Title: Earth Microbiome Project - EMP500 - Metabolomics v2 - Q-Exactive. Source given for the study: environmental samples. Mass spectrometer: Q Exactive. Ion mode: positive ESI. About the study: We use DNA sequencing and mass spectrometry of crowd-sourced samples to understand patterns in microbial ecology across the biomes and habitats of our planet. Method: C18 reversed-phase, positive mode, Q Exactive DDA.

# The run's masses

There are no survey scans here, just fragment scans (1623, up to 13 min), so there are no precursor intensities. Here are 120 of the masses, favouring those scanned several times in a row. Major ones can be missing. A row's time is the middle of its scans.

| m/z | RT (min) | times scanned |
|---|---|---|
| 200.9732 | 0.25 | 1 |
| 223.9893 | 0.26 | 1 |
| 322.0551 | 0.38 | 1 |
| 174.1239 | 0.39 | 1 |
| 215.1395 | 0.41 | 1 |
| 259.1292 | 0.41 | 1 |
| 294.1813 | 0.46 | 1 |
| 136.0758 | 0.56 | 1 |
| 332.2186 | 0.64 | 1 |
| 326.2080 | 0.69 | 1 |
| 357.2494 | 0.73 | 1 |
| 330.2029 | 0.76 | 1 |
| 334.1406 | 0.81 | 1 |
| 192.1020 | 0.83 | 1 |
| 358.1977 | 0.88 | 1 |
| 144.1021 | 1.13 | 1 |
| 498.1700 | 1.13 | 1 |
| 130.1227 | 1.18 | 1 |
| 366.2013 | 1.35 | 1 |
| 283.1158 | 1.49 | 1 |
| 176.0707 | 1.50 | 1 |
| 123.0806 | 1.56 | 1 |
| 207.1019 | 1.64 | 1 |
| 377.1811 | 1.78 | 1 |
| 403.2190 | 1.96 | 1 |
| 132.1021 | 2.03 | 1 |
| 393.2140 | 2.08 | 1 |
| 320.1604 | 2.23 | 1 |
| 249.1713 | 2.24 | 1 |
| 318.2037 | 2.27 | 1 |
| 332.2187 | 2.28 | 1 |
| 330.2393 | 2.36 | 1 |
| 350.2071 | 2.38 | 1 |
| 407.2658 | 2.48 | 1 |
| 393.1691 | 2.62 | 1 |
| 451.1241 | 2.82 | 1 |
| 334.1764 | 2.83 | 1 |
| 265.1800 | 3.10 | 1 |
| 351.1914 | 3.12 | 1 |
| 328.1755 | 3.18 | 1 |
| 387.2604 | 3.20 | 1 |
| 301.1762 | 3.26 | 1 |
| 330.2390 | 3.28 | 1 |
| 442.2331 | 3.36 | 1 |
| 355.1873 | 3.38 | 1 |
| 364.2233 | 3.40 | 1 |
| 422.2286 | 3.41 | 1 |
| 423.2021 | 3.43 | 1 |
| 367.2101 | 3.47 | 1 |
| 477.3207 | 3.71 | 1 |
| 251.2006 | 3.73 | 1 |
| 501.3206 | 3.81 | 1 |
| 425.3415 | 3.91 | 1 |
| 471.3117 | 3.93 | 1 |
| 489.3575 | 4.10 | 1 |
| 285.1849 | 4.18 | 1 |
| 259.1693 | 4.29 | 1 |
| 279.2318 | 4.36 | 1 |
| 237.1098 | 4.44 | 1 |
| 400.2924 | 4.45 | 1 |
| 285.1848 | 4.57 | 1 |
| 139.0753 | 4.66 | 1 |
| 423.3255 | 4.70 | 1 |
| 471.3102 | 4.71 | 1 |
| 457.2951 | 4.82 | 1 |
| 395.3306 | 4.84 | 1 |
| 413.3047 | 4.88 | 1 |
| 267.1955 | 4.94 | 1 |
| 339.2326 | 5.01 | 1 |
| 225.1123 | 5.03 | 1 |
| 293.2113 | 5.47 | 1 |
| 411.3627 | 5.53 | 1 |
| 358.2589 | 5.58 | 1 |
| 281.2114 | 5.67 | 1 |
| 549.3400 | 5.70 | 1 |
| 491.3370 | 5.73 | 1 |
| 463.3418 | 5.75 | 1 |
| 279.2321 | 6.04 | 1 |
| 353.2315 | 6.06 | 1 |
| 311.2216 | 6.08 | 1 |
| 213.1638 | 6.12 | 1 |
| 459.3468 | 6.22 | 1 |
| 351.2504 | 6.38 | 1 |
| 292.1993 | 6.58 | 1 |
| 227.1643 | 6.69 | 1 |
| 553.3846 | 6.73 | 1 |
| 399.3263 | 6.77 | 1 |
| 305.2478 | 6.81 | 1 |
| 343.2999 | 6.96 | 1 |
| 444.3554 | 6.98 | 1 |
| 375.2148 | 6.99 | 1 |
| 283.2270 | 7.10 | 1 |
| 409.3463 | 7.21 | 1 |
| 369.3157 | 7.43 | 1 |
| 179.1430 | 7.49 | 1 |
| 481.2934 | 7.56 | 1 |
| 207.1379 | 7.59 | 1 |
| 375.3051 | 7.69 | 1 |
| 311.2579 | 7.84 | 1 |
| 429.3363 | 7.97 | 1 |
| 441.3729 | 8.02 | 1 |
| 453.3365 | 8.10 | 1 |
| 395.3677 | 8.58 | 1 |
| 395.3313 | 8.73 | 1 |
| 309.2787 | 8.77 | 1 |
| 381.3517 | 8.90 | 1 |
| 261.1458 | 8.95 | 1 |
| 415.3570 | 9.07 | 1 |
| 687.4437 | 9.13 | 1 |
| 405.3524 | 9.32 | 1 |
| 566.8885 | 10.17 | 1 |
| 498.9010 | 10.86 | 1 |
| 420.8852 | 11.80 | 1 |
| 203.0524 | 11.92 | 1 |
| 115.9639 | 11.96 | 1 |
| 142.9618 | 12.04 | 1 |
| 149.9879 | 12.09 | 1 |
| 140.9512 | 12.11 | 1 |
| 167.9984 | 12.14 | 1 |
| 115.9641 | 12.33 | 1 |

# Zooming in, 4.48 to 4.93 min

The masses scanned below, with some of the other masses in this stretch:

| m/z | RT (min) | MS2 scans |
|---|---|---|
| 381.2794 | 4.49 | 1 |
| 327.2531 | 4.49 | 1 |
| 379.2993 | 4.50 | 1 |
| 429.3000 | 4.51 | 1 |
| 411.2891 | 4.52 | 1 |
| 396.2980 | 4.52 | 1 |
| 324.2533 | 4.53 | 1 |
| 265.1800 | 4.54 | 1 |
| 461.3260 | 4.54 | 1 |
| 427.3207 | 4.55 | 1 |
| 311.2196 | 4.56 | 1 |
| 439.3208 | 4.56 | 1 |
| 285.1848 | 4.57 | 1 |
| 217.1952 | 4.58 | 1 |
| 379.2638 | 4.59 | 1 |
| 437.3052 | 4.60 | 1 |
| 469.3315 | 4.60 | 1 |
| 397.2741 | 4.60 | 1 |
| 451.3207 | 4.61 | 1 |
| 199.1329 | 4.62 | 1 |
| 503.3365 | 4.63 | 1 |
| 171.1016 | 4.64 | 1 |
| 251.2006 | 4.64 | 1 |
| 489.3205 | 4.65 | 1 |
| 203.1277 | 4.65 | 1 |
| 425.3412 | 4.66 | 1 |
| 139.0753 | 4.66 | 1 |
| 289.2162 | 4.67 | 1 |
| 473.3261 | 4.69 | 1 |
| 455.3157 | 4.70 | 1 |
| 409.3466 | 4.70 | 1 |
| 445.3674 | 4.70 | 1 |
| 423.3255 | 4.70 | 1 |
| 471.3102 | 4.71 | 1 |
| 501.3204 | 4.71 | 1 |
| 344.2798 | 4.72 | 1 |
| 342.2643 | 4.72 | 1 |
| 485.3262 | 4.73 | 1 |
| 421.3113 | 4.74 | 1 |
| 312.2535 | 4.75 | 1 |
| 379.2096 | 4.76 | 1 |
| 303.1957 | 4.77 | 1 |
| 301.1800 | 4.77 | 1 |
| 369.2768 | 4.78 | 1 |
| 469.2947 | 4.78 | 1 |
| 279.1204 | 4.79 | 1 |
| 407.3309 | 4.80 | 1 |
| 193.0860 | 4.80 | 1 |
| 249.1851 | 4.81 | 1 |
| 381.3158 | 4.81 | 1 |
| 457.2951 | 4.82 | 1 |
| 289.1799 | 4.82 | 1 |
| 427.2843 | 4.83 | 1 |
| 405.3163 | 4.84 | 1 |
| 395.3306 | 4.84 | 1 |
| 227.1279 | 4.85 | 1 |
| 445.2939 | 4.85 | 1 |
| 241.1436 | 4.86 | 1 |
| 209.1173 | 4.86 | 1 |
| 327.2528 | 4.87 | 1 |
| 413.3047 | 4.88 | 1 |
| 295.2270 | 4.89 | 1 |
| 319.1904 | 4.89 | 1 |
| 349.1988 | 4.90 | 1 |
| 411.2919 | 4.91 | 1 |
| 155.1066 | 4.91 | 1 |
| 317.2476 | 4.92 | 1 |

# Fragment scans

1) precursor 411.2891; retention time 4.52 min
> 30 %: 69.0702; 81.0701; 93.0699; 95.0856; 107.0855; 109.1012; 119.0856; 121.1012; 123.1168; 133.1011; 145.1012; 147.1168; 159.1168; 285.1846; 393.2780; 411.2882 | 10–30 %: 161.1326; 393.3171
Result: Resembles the [M+H-H2O]+ spectrum of enoxolone (CC1(C(=O)O)CCC2(C)CCC3(C)C(=CC(=O)C4C5(C)CCC(O)C(C)(C)C5CCC43C)C2C1, m/z 453.3363); the precursor differs by -C3H6. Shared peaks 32, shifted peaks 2. That gives C27H39O3+. The link is tentative.
Annotated peaks:
  m/z 411.2882 C27H39O3+ precursor
  m/z 393.2780 C27H37O2+ loss of H2O
  m/z 161.1326 C12H17+
  m/z 123.1168 C9H15+
  m/z 119.0856 C9H11+
  m/z 109.1012 C8H13+
  m/z 107.0855 C8H11+
  m/z 95.0856 C7H11+
  m/z 93.0699 C7H9+
  m/z 81.0701 C6H9+
  m/z 69.0702 C5H9+

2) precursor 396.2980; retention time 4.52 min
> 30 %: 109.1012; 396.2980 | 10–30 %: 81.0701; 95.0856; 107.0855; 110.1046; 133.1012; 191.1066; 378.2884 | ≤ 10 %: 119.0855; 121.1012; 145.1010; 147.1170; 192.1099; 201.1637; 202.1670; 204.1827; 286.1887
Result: Ion formula C27H39O2+; adduct and structure open. The selected precursor is its M+1 isotope peak.

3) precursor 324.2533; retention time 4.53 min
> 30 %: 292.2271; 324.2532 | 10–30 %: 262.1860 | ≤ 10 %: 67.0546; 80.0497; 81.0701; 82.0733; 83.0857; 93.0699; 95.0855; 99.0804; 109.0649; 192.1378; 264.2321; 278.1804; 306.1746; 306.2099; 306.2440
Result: Ion formula C19H34NO3+; adduct and structure open.
Annotated peaks:
  m/z 324.2532 C19H34NO3+ precursor
  m/z 306.2440 C19H32NO2+ loss of H2O
  m/z 292.2271 C18H30NO2+ loss of CH4O
  m/z 264.2321 C17H30NO+ loss of C2H4O2
  m/z 192.1378 C12H18NO+ loss of C7H16O2
  m/z 109.0649 C7H9O+
  m/z 99.0804 C6H11O+
  m/z 95.0855 C7H11+
  m/z 93.0699 C7H9+
  m/z 83.0857 C6H11+
  m/z 81.0701 C6H9+
  m/z 80.0497 C5H6N+
  m/z 67.0546 C5H7+

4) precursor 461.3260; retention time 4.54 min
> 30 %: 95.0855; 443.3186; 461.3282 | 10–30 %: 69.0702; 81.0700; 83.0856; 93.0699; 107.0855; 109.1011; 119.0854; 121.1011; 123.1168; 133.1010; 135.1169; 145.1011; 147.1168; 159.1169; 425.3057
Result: Ion formula C28H45O5+; adduct and structure open.
Annotated peaks:
  m/z 461.3282 C28H45O5+ precursor
  m/z 425.3057 C28H41O3+ loss of 2 H2O
  m/z 123.1168 C9H15+
  m/z 119.0854 C9H11+
  m/z 109.1011 C8H13+
  m/z 107.0855 C8H11+
  m/z 95.0855 C7H11+
  m/z 93.0699 C7H9+
  m/z 83.0856 C6H11+
  m/z 81.0700 C6H9+
  m/z 69.0702 C5H9+

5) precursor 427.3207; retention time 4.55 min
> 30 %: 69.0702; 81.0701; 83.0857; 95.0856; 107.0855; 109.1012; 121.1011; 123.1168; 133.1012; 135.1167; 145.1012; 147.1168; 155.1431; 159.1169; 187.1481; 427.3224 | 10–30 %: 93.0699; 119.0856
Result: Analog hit: enoxolone | CC1(C(=O)O)CCC2(C)CCC3(C)C(=CC(=O)C4C5(C)CCC(O)C(C)(C)C5CCC43C)C2C1 | [M+H-H2O]+ | delta -26.0157 | -C2H2. 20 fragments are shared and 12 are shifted. Ion formula C28H43O3+. The formula is firmer than the structure.
Annotated peaks:
  m/z 427.3224 C28H43O3+ precursor
  m/z 187.1481 C14H19+
  m/z 123.1168 C9H15+
  m/z 119.0856 C9H11+
  m/z 109.1012 C8H13+
  m/z 107.0855 C8H11+
  m/z 95.0856 C7H11+
  m/z 93.0699 C7H9+
  m/z 83.0857 C6H11+
  m/z 81.0701 C6H9+
  m/z 69.0702 C5H9+

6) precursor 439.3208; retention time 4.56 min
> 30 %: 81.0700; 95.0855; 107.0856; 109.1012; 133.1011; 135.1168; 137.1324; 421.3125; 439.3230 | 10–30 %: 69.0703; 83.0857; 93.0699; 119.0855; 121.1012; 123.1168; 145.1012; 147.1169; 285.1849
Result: Ion formula C29H43O3+; adduct and structure open.
Annotated peaks:
  m/z 439.3230 C29H43O3+ precursor
  m/z 285.1849 C19H25O2+ loss of C10H18O
  m/z 137.1324 C10H17+
  m/z 123.1168 C9H15+
  m/z 119.0855 C9H11+
  m/z 109.1012 C8H13+
  m/z 107.0856 C8H11+
  m/z 95.0855 C7H11+
  m/z 93.0699 C7H9+
  m/z 83.0857 C6H11+
  m/z 81.0700 C6H9+
  m/z 69.0703 C5H9+

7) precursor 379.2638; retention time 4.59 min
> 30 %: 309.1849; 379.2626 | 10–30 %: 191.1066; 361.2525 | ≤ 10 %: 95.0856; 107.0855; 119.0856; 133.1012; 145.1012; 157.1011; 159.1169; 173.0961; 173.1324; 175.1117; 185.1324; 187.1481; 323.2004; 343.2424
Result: Best ion formula, uncertain: C26H35O2+.
Annotated peaks:
  m/z 379.2626 C26H35O2+ precursor
  m/z 361.2525 C26H33O+ loss of H2O
  m/z 343.2424 C26H31+ loss of 2 H2O
  m/z 323.2004 C22H27O2+ loss of C4H8
  m/z 309.1849 C21H25O2+ loss of C5H10
  m/z 191.1066 C12H15O2+ loss of C14H20
  m/z 187.1481 C14H19+ loss of C12H16O2
  m/z 185.1324 C14H17+ loss of C12H18O2
  m/z 175.1117 C12H15O+
  m/z 173.1324 C13H17+
  m/z 173.0961 C12H13O+
  m/z 157.1011 C12H13+
  m/z 119.0856 C9H11+
  m/z 107.0855 C8H11+
  m/z 95.0856 C7H11+

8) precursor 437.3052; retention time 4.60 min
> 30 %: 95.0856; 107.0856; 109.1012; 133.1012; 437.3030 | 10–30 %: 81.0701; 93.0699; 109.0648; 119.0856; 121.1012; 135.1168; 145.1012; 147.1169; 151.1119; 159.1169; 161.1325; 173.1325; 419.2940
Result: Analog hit: enoxolone | CC1(C(=O)O)CCC2(C)CCC3(C)C(=CC(=O)C4C5(C)CCC(O)C(C)(C)C5CCC43C)C2C1 | [M+H-H2O]+ | delta -16.0313 | -CH4. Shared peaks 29, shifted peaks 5. That gives C29H41O3+. The link is tentative.
Annotated peaks:
  m/z 437.3030 C29H41O3+ precursor
  m/z 419.2940 C29H39O2+ loss of H2O
  m/z 173.1325 C13H17+
  m/z 161.1325 C12H17+
  m/z 119.0856 C9H11+
  m/z 109.1012 C8H13+
  m/z 109.0648 C7H9O+
  m/z 107.0856 C8H11+
  m/z 95.0856 C7H11+
  m/z 93.0699 C7H9+
  m/z 81.0701 C6H9+

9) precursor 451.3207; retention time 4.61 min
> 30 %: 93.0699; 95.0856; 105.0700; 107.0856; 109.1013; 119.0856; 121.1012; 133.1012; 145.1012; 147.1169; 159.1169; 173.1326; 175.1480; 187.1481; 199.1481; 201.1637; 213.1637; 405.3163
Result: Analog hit: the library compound | CC(=CCCC(C)C1CCC2(C)C3=CCC4C(C)(C)C(=O)CCC4(C)C3CCC12C)C(=O)O | [M+H]+ | delta -4.0313 | -H4. 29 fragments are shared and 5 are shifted. So [M+H]+ of C30H42O3. Most simply four fewer hydrogens (two more double bonds or rings), position undetermined. The link is tentative.
Annotated peaks:
  m/z 201.1637 C15H21+
  m/z 199.1481 C15H19+
  m/z 187.1481 C14H19+
  m/z 175.1480 C13H19+
  m/z 173.1326 C13H17+
  m/z 119.0856 C9H11+
  m/z 109.1013 C8H13+
  m/z 107.0856 C8H11+
  m/z 105.0700 C8H9+
  m/z 95.0856 C7H11+
  m/z 93.0699 C7H9+

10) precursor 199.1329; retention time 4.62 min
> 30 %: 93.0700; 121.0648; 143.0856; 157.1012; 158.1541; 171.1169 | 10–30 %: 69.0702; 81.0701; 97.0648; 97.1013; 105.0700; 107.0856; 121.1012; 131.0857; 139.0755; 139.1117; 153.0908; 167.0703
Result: Ion formula C11H19O3+; adduct and structure open.
Annotated peaks:
  m/z 153.0908 C9H13O2+ loss of C2H6O
  m/z 139.1117 C9H15O+ loss of C2H4O2
  m/z 139.0755 C8H11O2+ loss of C3H8O
  m/z 121.0648 C8H9O+
  m/z 107.0856 C8H11+ loss of C3H8O3
  m/z 105.0700 C8H9+
  m/z 97.1013 C7H13+ loss of C4H6O3
  m/z 97.0648 C6H9O+ loss of C5H10O2
  m/z 93.0700 C7H9+ loss of C4H10O3
  m/z 81.0701 C6H9+ loss of C5H10O3
  m/z 69.0702 C5H9+ loss of C6H10O3

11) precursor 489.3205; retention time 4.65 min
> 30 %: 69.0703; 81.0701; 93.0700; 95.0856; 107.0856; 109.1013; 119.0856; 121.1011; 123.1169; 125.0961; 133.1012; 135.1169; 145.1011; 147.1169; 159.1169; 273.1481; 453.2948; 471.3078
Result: Ion formula C29H45O6+; adduct and structure open. Another ion of the same compound would help confirm this.
Annotated peaks:
  m/z 273.1481 C17H21O3+
  m/z 125.0961 C8H13O+
  m/z 123.1169 C9H15+
  m/z 119.0856 C9H11+
  m/z 109.1013 C8H13+
  m/z 107.0856 C8H11+
  m/z 95.0856 C7H11+
  m/z 93.0700 C7H9+
  m/z 81.0701 C6H9+
  m/z 69.0703 C5H9+

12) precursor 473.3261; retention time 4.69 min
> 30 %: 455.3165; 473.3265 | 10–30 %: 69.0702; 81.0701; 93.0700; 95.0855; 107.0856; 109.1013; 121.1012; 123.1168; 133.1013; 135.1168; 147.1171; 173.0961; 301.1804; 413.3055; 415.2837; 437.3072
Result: Ion formula C29H45O5+; adduct and structure open.
Annotated peaks:
  m/z 473.3265 C29H45O5+ precursor
  m/z 455.3165 C29H43O4+ loss of H2O
  m/z 415.2837 C26H39O4+ loss of C3H6O
  m/z 413.3055 C27H41O3+ loss of C2H4O2
  m/z 301.1804 C19H25O3+ loss of C10H20O2
  m/z 173.0961 C12H13O+
  m/z 123.1168 C9H15+
  m/z 109.1013 C8H13+
  m/z 107.0856 C8H11+
  m/z 95.0855 C7H11+
  m/z 93.0700 C7H9+
  m/z 81.0701 C6H9+
  m/z 69.0702 C5H9+

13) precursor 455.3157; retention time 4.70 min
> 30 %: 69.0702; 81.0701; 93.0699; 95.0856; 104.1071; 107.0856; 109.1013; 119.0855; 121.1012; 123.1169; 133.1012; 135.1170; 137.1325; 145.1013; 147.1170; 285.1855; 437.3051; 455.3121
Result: Losses from the precursor: H2O to 437.3051. Low-mass fragments fit 137.1325 C10H17+, 123.1169 C9H15+, 119.0855 C9H11+, 109.1013 C8H13+, 107.0856 C8H11+, 104.1071 C5H14NO+, 95.0856 C7H11+, 93.0699 C7H9+, 81.0701 C6H9+, 69.0702 C5H9+. Formula: undetermined. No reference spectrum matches.

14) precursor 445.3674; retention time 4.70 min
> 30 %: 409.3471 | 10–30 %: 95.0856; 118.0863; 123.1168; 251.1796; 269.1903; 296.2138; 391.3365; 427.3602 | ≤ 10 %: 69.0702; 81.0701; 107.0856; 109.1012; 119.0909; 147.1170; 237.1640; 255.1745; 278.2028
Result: Ion formula C29H49O3+; adduct and structure open.
Annotated peaks:
  m/z 409.3471 C29H45O+ loss of 2 H2O
  m/z 391.3365 C29H43+ loss of 3 H2O
  m/z 237.1640 C18H21+
  m/z 123.1168 C9H15+
  m/z 109.1012 C8H13+
  m/z 107.0856 C8H11+
  m/z 95.0856 C7H11+
  m/z 81.0701 C6H9+
  m/z 69.0702 C5H9+

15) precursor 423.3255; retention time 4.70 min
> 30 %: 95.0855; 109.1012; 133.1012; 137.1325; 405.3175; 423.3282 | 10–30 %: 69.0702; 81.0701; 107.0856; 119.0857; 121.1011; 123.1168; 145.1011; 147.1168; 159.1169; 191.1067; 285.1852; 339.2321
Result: Ion formula C29H43O2+; adduct and structure open.
Annotated peaks:
  m/z 423.3282 C29H43O2+ precursor
  m/z 339.2321 C23H31O2+ loss of C6H12
  m/z 285.1852 C19H25O2+ loss of C10H18
  m/z 191.1067 C12H15O2+
  m/z 137.1325 C10H17+
  m/z 123.1168 C9H15+
  m/z 119.0857 C9H11+
  m/z 109.1012 C8H13+
  m/z 107.0856 C8H11+
  m/z 95.0855 C7H11+
  m/z 81.0701 C6H9+
  m/z 69.0702 C5H9+

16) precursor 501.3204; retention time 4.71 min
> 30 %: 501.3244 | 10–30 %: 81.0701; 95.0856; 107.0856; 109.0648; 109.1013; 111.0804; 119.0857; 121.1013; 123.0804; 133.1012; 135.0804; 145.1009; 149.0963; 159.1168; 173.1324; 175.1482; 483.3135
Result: Ion formula C30H45O6+; adduct and structure open.
Annotated peaks:
  m/z 501.3244 C30H45O6+ precursor
  m/z 175.1482 C13H19+
  m/z 173.1324 C13H17+
  m/z 149.0963 C10H13O+
  m/z 135.0804 C9H11O+
  m/z 123.0804 C8H11O+
  m/z 119.0857 C9H11+
  m/z 111.0804 C7H11O+
  m/z 109.1013 C8H13+
  m/z 109.0648 C7H9O+
  m/z 107.0856 C8H11+
  m/z 95.0856 C7H11+
  m/z 81.0701 C6H9+

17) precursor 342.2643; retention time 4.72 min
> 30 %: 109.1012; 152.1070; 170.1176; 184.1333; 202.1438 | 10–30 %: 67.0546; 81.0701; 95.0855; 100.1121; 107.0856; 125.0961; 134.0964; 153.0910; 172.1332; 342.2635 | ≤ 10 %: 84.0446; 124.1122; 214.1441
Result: Ion formula C19H36NO4+; adduct and structure open.
Annotated peaks:
  m/z 342.2635 C19H36NO4+ precursor
  m/z 214.1441 C11H20NO3+ loss of C8H16O
  m/z 202.1438 C10H20NO3+ loss of C9H16O
  m/z 184.1333 C10H18NO2+ loss of C9H18O2
  m/z 172.1332 C9H18NO2+ loss of C10H18O2
  m/z 170.1176 C9H16NO2+ loss of C10H20O2
  m/z 153.0910 C9H13O2+ loss of C10H23NO2
  m/z 152.1070 C9H14NO+ loss of C10H22O3
  m/z 134.0964 C9H12N+
  m/z 125.0961 C8H13O+
  m/z 124.1122 C8H14N+
  m/z 109.1012 C8H13+
  m/z 107.0856 C8H11+
  m/z 100.1121 C6H14N+
  m/z 95.0855 C7H11+
  m/z 84.0446 C4H6NO+
  m/z 81.0701 C6H9+
  m/z 67.0546 C5H7+

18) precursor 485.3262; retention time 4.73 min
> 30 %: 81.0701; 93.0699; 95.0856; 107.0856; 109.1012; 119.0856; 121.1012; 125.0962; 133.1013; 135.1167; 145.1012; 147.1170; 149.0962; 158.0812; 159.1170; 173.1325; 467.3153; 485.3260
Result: Ion formula C30H45O5+; adduct and structure open.
Annotated peaks:
  m/z 485.3260 C30H45O5+ precursor
  m/z 467.3153 C30H43O4+ loss of H2O
  m/z 173.1325 C13H17+
  m/z 149.0962 C10H13O+
  m/z 125.0962 C8H13O+
  m/z 119.0856 C9H11+
  m/z 109.1012 C8H13+
  m/z 107.0856 C8H11+
  m/z 95.0856 C7H11+
  m/z 93.0699 C7H9+
  m/z 81.0701 C6H9+

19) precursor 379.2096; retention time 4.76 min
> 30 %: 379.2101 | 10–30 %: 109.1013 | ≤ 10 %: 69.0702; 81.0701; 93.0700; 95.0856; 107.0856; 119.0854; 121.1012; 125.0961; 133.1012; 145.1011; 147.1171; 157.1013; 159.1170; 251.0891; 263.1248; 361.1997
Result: Likely formula C19H32O6 ([M+Na]+, ion C19H32NaO6+).
Annotated peaks:
  m/z 379.2101 C19H32NaO6+ precursor
  m/z 361.1997 C19H30NaO5+ loss of H2O
  m/z 263.1248 C13H20NaO4+ loss of C6H12O2
  m/z 251.0891 C11H16NaO5+ loss of C8H16O
  m/z 157.1013 C12H13+
  m/z 125.0961 C8H13O+
  m/z 119.0854 C9H11+
  m/z 109.1013 C8H13+
  m/z 107.0856 C8H11+
  m/z 95.0856 C7H11+
  m/z 93.0700 C7H9+
  m/z 81.0701 C6H9+
  m/z 69.0702 C5H9+
Possible structures for C19H32O6 [M+Na]+ (probability):
  0.14 CCCCCC(C=CC1C2CC(OO2)C1CCCCC(=O)OC)OO
  0.04 CCC=CCC(OO)C1CC(C=CCCCCCCC(=O)OC)OO1
  0.03 CCC1C2CC(OO2)C1C=CC(CCCCCCCC(=O)OC)OO
  0.79 none of these

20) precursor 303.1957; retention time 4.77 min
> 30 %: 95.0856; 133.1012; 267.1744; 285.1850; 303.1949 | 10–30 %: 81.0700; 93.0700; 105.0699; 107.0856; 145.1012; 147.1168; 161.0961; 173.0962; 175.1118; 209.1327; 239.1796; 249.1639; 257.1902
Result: Ion formula C19H27O3+; adduct and structure open.
Annotated peaks:
  m/z 303.1949 C19H27O3+ precursor
  m/z 285.1850 C19H25O2+ loss of H2O
  m/z 267.1744 C19H23O+ loss of 2 H2O
  m/z 257.1902 C18H25O+ loss of CH2O2
  m/z 249.1639 C19H21+ loss of 3 H2O
  m/z 239.1796 C18H23+ loss of CH2O2 + H2O
  m/z 209.1327 C16H17+
  m/z 175.1118 C12H15O+ loss of C7H12O2
  m/z 173.0962 C12H13O+ loss of C7H14O2
  m/z 161.0961 C11H13O+ loss of C8H14O2
  m/z 107.0856 C8H11+ loss of C11H16O3
  m/z 105.0699 C8H9+ loss of C11H18O3
  m/z 95.0856 C7H11+
  m/z 93.0700 C7H9+
  m/z 81.0700 C6H9+
Possible structures for C19H26O3 [M+H]+ (probability):
  0.05 CC12CCC3C(CC(=O)C4CC(=O)CCC43C)C1CCC2=O
  0.05 CC12CCC3C(CC(=O)C45OC4CCCC35C)C1CCC2=O
  0.03 CC12CCC3C(CCC4CC(=O)C(=O)CC43C)C1CCC2=O
  0.87 none of these

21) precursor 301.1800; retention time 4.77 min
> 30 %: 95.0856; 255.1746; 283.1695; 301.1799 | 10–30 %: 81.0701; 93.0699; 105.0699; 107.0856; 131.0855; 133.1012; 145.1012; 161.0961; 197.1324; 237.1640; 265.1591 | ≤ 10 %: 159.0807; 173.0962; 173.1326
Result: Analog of 3,8,12,16-tetramethyl-7,18-dioxatricyclo[13.3.0.06,8]octadeca-2,11,15-trien-17-one (CC1=CCCC2(C)OC2CCC(C)=CC2OC(=O)C(C)=C2CC1); mass difference -16.0313, -CH4. (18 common, 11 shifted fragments) Likely C19H24O3, observed as [M+H]+. The link is tentative.
Annotated peaks:
  m/z 301.1799 C19H25O3+ precursor
  m/z 283.1695 C19H23O2+ loss of H2O
  m/z 265.1591 C19H21O+ loss of 2 H2O
  m/z 255.1746 C18H23O+ loss of CH2O2
  m/z 237.1640 C18H21+ loss of CH2O2 + H2O
  m/z 197.1324 C15H17+ loss of C4H8O3
  m/z 173.1326 C13H17+ loss of C6H8O3
  m/z 173.0962 C12H13O+ loss of C7H12O2
  m/z 161.0961 C11H13O+ loss of C8H12O2
  m/z 159.0807 C11H11O+ loss of C8H14O2
  m/z 107.0856 C8H11+ loss of C11H14O3
  m/z 105.0699 C8H9+ loss of C11H16O3
  m/z 95.0856 C7H11+
  m/z 93.0699 C7H9+
  m/z 81.0701 C6H9+

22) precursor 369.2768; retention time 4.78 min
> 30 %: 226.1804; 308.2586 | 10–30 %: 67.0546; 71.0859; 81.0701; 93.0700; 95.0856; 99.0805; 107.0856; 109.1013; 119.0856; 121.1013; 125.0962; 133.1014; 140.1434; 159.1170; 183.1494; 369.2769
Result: Low-mass fragments fit 140.1434 C9H18N+, 125.0962 C8H13O+, 119.0856 C9H11+, 109.1013 C8H13+, 107.0856 C8H11+, 99.0805 C6H11O+, 95.0856 C7H11+, 93.0700 C7H9+, 81.0701 C6H9+, 71.0859 C5H11+, 67.0546 C5H7+. Formula: undetermined. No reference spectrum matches.

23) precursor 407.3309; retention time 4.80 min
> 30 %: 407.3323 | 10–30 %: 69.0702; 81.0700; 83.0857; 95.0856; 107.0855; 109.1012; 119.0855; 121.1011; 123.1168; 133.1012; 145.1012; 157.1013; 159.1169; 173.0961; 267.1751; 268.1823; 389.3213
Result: Best ion formula, uncertain: C29H43O+.
Annotated peaks:
  m/z 407.3323 C29H43O+ precursor
  m/z 389.3213 C29H41+ loss of H2O
  m/z 268.1823 C19H24O+•
  m/z 267.1751 C19H23O+ loss of C10H20
  m/z 173.0961 C12H13O+
  m/z 157.1013 C12H13+
  m/z 123.1168 C9H15+
  m/z 119.0855 C9H11+
  m/z 109.1012 C8H13+
  m/z 107.0855 C8H11+
  m/z 95.0856 C7H11+
  m/z 83.0857 C6H11+
  m/z 81.0700 C6H9+
  m/z 69.0702 C5H9+

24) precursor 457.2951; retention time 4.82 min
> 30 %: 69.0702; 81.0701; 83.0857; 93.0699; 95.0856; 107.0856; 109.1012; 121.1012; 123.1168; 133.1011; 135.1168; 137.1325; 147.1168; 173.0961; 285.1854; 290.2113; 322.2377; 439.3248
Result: Ion formula C28H41O5+; adduct and structure open.
Annotated peaks:
  m/z 285.1854 C19H25O2+ loss of C9H16O3
  m/z 173.0961 C12H13O+
  m/z 137.1325 C10H17+
  m/z 123.1168 C9H15+
  m/z 109.1012 C8H13+
  m/z 107.0856 C8H11+
  m/z 95.0856 C7H11+
  m/z 93.0699 C7H9+
  m/z 83.0857 C6H11+
  m/z 81.0701 C6H9+
  m/z 69.0702 C5H9+

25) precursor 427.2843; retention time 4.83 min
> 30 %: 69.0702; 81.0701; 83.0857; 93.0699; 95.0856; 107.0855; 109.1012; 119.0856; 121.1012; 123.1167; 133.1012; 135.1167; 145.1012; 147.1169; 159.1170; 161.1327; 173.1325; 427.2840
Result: Best ion formula, uncertain: C27H39O4+.
Annotated peaks:
  m/z 427.2840 C27H39O4+ precursor
  m/z 173.1325 C13H17+
  m/z 161.1327 C12H17+
  m/z 123.1167 C9H15+
  m/z 119.0856 C9H11+
  m/z 109.1012 C8H13+
  m/z 107.0855 C8H11+
  m/z 95.0856 C7H11+
  m/z 93.0699 C7H9+
  m/z 83.0857 C6H11+
  m/z 81.0701 C6H9+
  m/z 69.0702 C5H9+

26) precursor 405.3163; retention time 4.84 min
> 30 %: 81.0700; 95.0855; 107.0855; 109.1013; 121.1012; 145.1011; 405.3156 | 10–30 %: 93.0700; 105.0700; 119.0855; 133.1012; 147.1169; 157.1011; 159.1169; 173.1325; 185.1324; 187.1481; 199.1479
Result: Best ion formula, uncertain: C29H41O+.
Annotated peaks:
  m/z 405.3156 C29H41O+ precursor
  m/z 199.1479 C15H19+
  m/z 187.1481 C14H19+
  m/z 185.1324 C14H17+
  m/z 173.1325 C13H17+
  m/z 157.1011 C12H13+
  m/z 119.0855 C9H11+
  m/z 109.1013 C8H13+
  m/z 107.0855 C8H11+
  m/z 105.0700 C8H9+
  m/z 95.0855 C7H11+
  m/z 93.0700 C7H9+
  m/z 81.0700 C6H9+

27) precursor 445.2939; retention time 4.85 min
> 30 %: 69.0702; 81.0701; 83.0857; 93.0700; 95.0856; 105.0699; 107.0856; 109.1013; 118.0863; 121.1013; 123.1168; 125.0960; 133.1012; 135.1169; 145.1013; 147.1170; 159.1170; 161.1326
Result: Ion formula C27H41O5+; adduct and structure open.
Annotated peaks:
  m/z 161.1326 C12H17+
  m/z 125.0960 C8H13O+
  m/z 123.1168 C9H15+
  m/z 109.1013 C8H13+
  m/z 107.0856 C8H11+
  m/z 105.0699 C8H9+
  m/z 95.0856 C7H11+
  m/z 93.0700 C7H9+
  m/z 83.0857 C6H11+
  m/z 81.0701 C6H9+
  m/z 69.0702 C5H9+

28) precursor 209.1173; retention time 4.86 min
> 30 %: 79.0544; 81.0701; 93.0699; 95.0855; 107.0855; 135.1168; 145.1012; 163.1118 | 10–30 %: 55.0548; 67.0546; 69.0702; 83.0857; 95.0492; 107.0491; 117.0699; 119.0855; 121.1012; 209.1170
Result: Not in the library, but it fragments like Dihydroactinidiolide (CC1(C)CCCC2(C)OC(=O)C=C12) offset by +27.9949 = +CO. (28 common, 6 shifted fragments) Likely C12H16O3, observed as [M+H]+. The formula is firmer than the structure.
Annotated peaks:
  m/z 209.1170 C12H17O3+ precursor
  m/z 163.1118 C11H15O+ loss of CH2O2
  m/z 119.0855 C9H11+ loss of C3H6O3
  m/z 117.0699 C9H9+ loss of C3H8O3
  m/z 107.0855 C8H11+ loss of C4H6O3
  m/z 107.0491 C7H7O+ loss of C5H10O2
  m/z 95.0855 C7H11+ loss of C5H6O3
  m/z 95.0492 C6H7O+ loss of C6H10O2
  m/z 93.0699 C7H9+ loss of C5H8O3
  m/z 81.0701 C6H9+ loss of C6H8O3
  m/z 79.0544 C6H7+ loss of C6H10O3
  m/z 69.0702 C5H9+ loss of C7H8O3
  m/z 67.0546 C5H7+ loss of C7H10O3
  m/z 55.0548 C4H7+ loss of C8H10O3

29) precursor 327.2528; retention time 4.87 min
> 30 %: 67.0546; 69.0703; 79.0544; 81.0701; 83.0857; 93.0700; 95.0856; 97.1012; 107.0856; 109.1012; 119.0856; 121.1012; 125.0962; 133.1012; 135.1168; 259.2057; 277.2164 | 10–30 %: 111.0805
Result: Ion formula C19H35O4+; adduct and structure open.
Annotated peaks:
  m/z 277.2164 C18H29O2+
  m/z 259.2057 C18H27O+
  m/z 125.0962 C8H13O+
  m/z 119.0856 C9H11+
  m/z 111.0805 C7H11O+
  m/z 109.1012 C8H13+
  m/z 107.0856 C8H11+
  m/z 97.1012 C7H13+
  m/z 95.0856 C7H11+
  m/z 93.0700 C7H9+
  m/z 83.0857 C6H11+
  m/z 81.0701 C6H9+
  m/z 79.0544 C6H7+
  m/z 69.0703 C5H9+
  m/z 67.0546 C5H7+

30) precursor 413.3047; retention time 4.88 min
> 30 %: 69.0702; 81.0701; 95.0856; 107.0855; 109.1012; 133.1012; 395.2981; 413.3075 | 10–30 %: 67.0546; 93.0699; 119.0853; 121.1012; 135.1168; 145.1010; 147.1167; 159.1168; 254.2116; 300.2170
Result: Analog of Ergosterol peroxide (CC(C)C(C)C=CC(C)C1CCC2C1(C)CCC1C23C=CC2(CC(O)CCC12C)OO3); mass difference -16.0313, -CH4. (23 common, 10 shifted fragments) That gives C27H40O3 ([M+H]+). The link is tentative.
Annotated peaks:
  m/z 413.3075 C27H41O3+ precursor
  m/z 119.0853 C9H11+
  m/z 109.1012 C8H13+
  m/z 107.0855 C8H11+
  m/z 95.0856 C7H11+
  m/z 93.0699 C7H9+
  m/z 81.0701 C6H9+
  m/z 69.0702 C5H9+
  m/z 67.0546 C5H7+

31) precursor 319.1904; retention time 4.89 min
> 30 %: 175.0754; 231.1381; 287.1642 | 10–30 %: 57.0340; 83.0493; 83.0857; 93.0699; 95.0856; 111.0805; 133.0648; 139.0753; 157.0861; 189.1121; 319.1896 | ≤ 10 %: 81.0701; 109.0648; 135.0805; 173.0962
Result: Ion formula C19H27O4+; adduct and structure open.
Annotated peaks:
  m/z 319.1896 C19H27O4+ precursor
  m/z 287.1642 C18H23O3+ loss of CH4O
  m/z 231.1381 C15H19O2+ loss of C4H8O2
  m/z 189.1121 C9H17O4+ loss of C10H10
  m/z 175.0754 C11H11O2+ loss of C8H16O2
  m/z 173.0962 C12H13O+ loss of C7H14O3
  m/z 157.0861 C8H13O3+ loss of C11H14O
  m/z 139.0753 C8H11O2+ loss of C11H16O2
  m/z 135.0805 C9H11O+ loss of C10H16O3
  m/z 133.0648 C9H9O+ loss of C10H18O3
  m/z 111.0805 C7H11O+
  m/z 109.0648 C7H9O+
  m/z 95.0856 C7H11+
  m/z 93.0699 C7H9+
  m/z 83.0857 C6H11+
  m/z 83.0493 C5H7O+
  m/z 81.0701 C6H9+
  m/z 57.0340 C3H5O+

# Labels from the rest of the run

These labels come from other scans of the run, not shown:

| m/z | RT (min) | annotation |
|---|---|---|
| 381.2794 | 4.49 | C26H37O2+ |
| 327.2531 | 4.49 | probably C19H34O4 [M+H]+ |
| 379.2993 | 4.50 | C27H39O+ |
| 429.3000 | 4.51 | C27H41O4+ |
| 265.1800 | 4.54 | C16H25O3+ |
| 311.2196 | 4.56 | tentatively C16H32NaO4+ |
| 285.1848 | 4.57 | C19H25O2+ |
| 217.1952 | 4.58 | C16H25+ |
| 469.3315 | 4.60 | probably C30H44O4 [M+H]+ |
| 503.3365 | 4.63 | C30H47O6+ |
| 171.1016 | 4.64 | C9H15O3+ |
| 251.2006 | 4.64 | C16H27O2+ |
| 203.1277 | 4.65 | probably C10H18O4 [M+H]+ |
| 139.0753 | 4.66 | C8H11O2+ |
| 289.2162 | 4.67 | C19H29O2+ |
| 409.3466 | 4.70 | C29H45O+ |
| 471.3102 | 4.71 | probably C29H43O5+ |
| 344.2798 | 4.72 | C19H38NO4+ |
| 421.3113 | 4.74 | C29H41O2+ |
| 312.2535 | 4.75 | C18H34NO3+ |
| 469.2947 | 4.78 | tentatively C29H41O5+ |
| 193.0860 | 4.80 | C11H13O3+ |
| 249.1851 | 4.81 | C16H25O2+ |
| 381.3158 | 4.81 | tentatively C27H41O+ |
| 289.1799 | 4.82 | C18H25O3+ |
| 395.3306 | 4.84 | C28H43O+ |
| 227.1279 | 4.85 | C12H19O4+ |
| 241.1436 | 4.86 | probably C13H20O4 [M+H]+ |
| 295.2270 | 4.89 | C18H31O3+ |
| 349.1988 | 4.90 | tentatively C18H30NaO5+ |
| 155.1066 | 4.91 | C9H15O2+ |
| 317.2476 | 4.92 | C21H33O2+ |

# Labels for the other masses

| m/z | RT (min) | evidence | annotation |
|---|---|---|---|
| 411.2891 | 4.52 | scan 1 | C27H39O3+ |
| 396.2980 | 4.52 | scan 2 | perhaps an isotope peak of C27H39O2+ |
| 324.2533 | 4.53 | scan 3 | C19H34NO3+ |
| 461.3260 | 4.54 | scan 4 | C28H45O5+ |
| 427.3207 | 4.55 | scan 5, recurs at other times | C28H43O3+ (perhaps background, or a peak's tail) |
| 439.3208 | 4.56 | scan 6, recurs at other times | C29H43O3+ (perhaps background, or a peak's tail) |
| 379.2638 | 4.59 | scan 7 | tentatively C26H35O2+ |
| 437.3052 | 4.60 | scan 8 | C29H41O3+ |
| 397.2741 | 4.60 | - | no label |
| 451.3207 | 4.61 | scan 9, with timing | probably [M+H-H2O]+ of the molecule that gives 469.3315 (C30H44O4) |
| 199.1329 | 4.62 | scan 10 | C11H19O3+ |
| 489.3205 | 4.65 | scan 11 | probably C29H45O6+ |
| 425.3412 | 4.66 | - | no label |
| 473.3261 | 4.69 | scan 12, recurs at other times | C29H45O5+ (perhaps background, or a peak's tail) |
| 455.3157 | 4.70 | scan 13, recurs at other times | no label (perhaps background, or a peak's tail) |
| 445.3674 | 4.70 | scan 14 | C29H49O3+ |
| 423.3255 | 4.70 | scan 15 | C29H43O2+ |
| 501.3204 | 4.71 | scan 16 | C30H45O6+ |
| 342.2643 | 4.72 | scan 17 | C19H36NO4+ |
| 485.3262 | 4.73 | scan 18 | C30H45O5+ |
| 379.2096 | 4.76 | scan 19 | probably C19H32O6 [M+Na]+ |
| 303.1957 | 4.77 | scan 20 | C19H27O3+ |
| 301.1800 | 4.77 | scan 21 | probably C19H24O3 [M+H]+ |
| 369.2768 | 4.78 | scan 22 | no label |
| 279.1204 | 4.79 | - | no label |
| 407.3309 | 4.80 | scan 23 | tentatively C29H43O+ |
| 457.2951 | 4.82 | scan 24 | C28H41O5+ |
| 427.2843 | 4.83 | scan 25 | tentatively C27H39O4+ |
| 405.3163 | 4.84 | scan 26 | tentatively C29H41O+ |
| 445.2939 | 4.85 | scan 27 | C27H41O5+ |
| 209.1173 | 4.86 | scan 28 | probably C12H16O3 [M+H]+ |
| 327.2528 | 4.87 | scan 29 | C19H35O4+ |
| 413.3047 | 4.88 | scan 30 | probably C27H40O3 [M+H]+ |
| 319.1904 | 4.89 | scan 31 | C19H27O4+ |
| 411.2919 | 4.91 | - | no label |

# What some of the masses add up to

- At 4.60 min, 2 masses probably come from one molecule, C30H44O4: 469.3315 [M+H]+ and 451.3207 [M+H-H2O]+.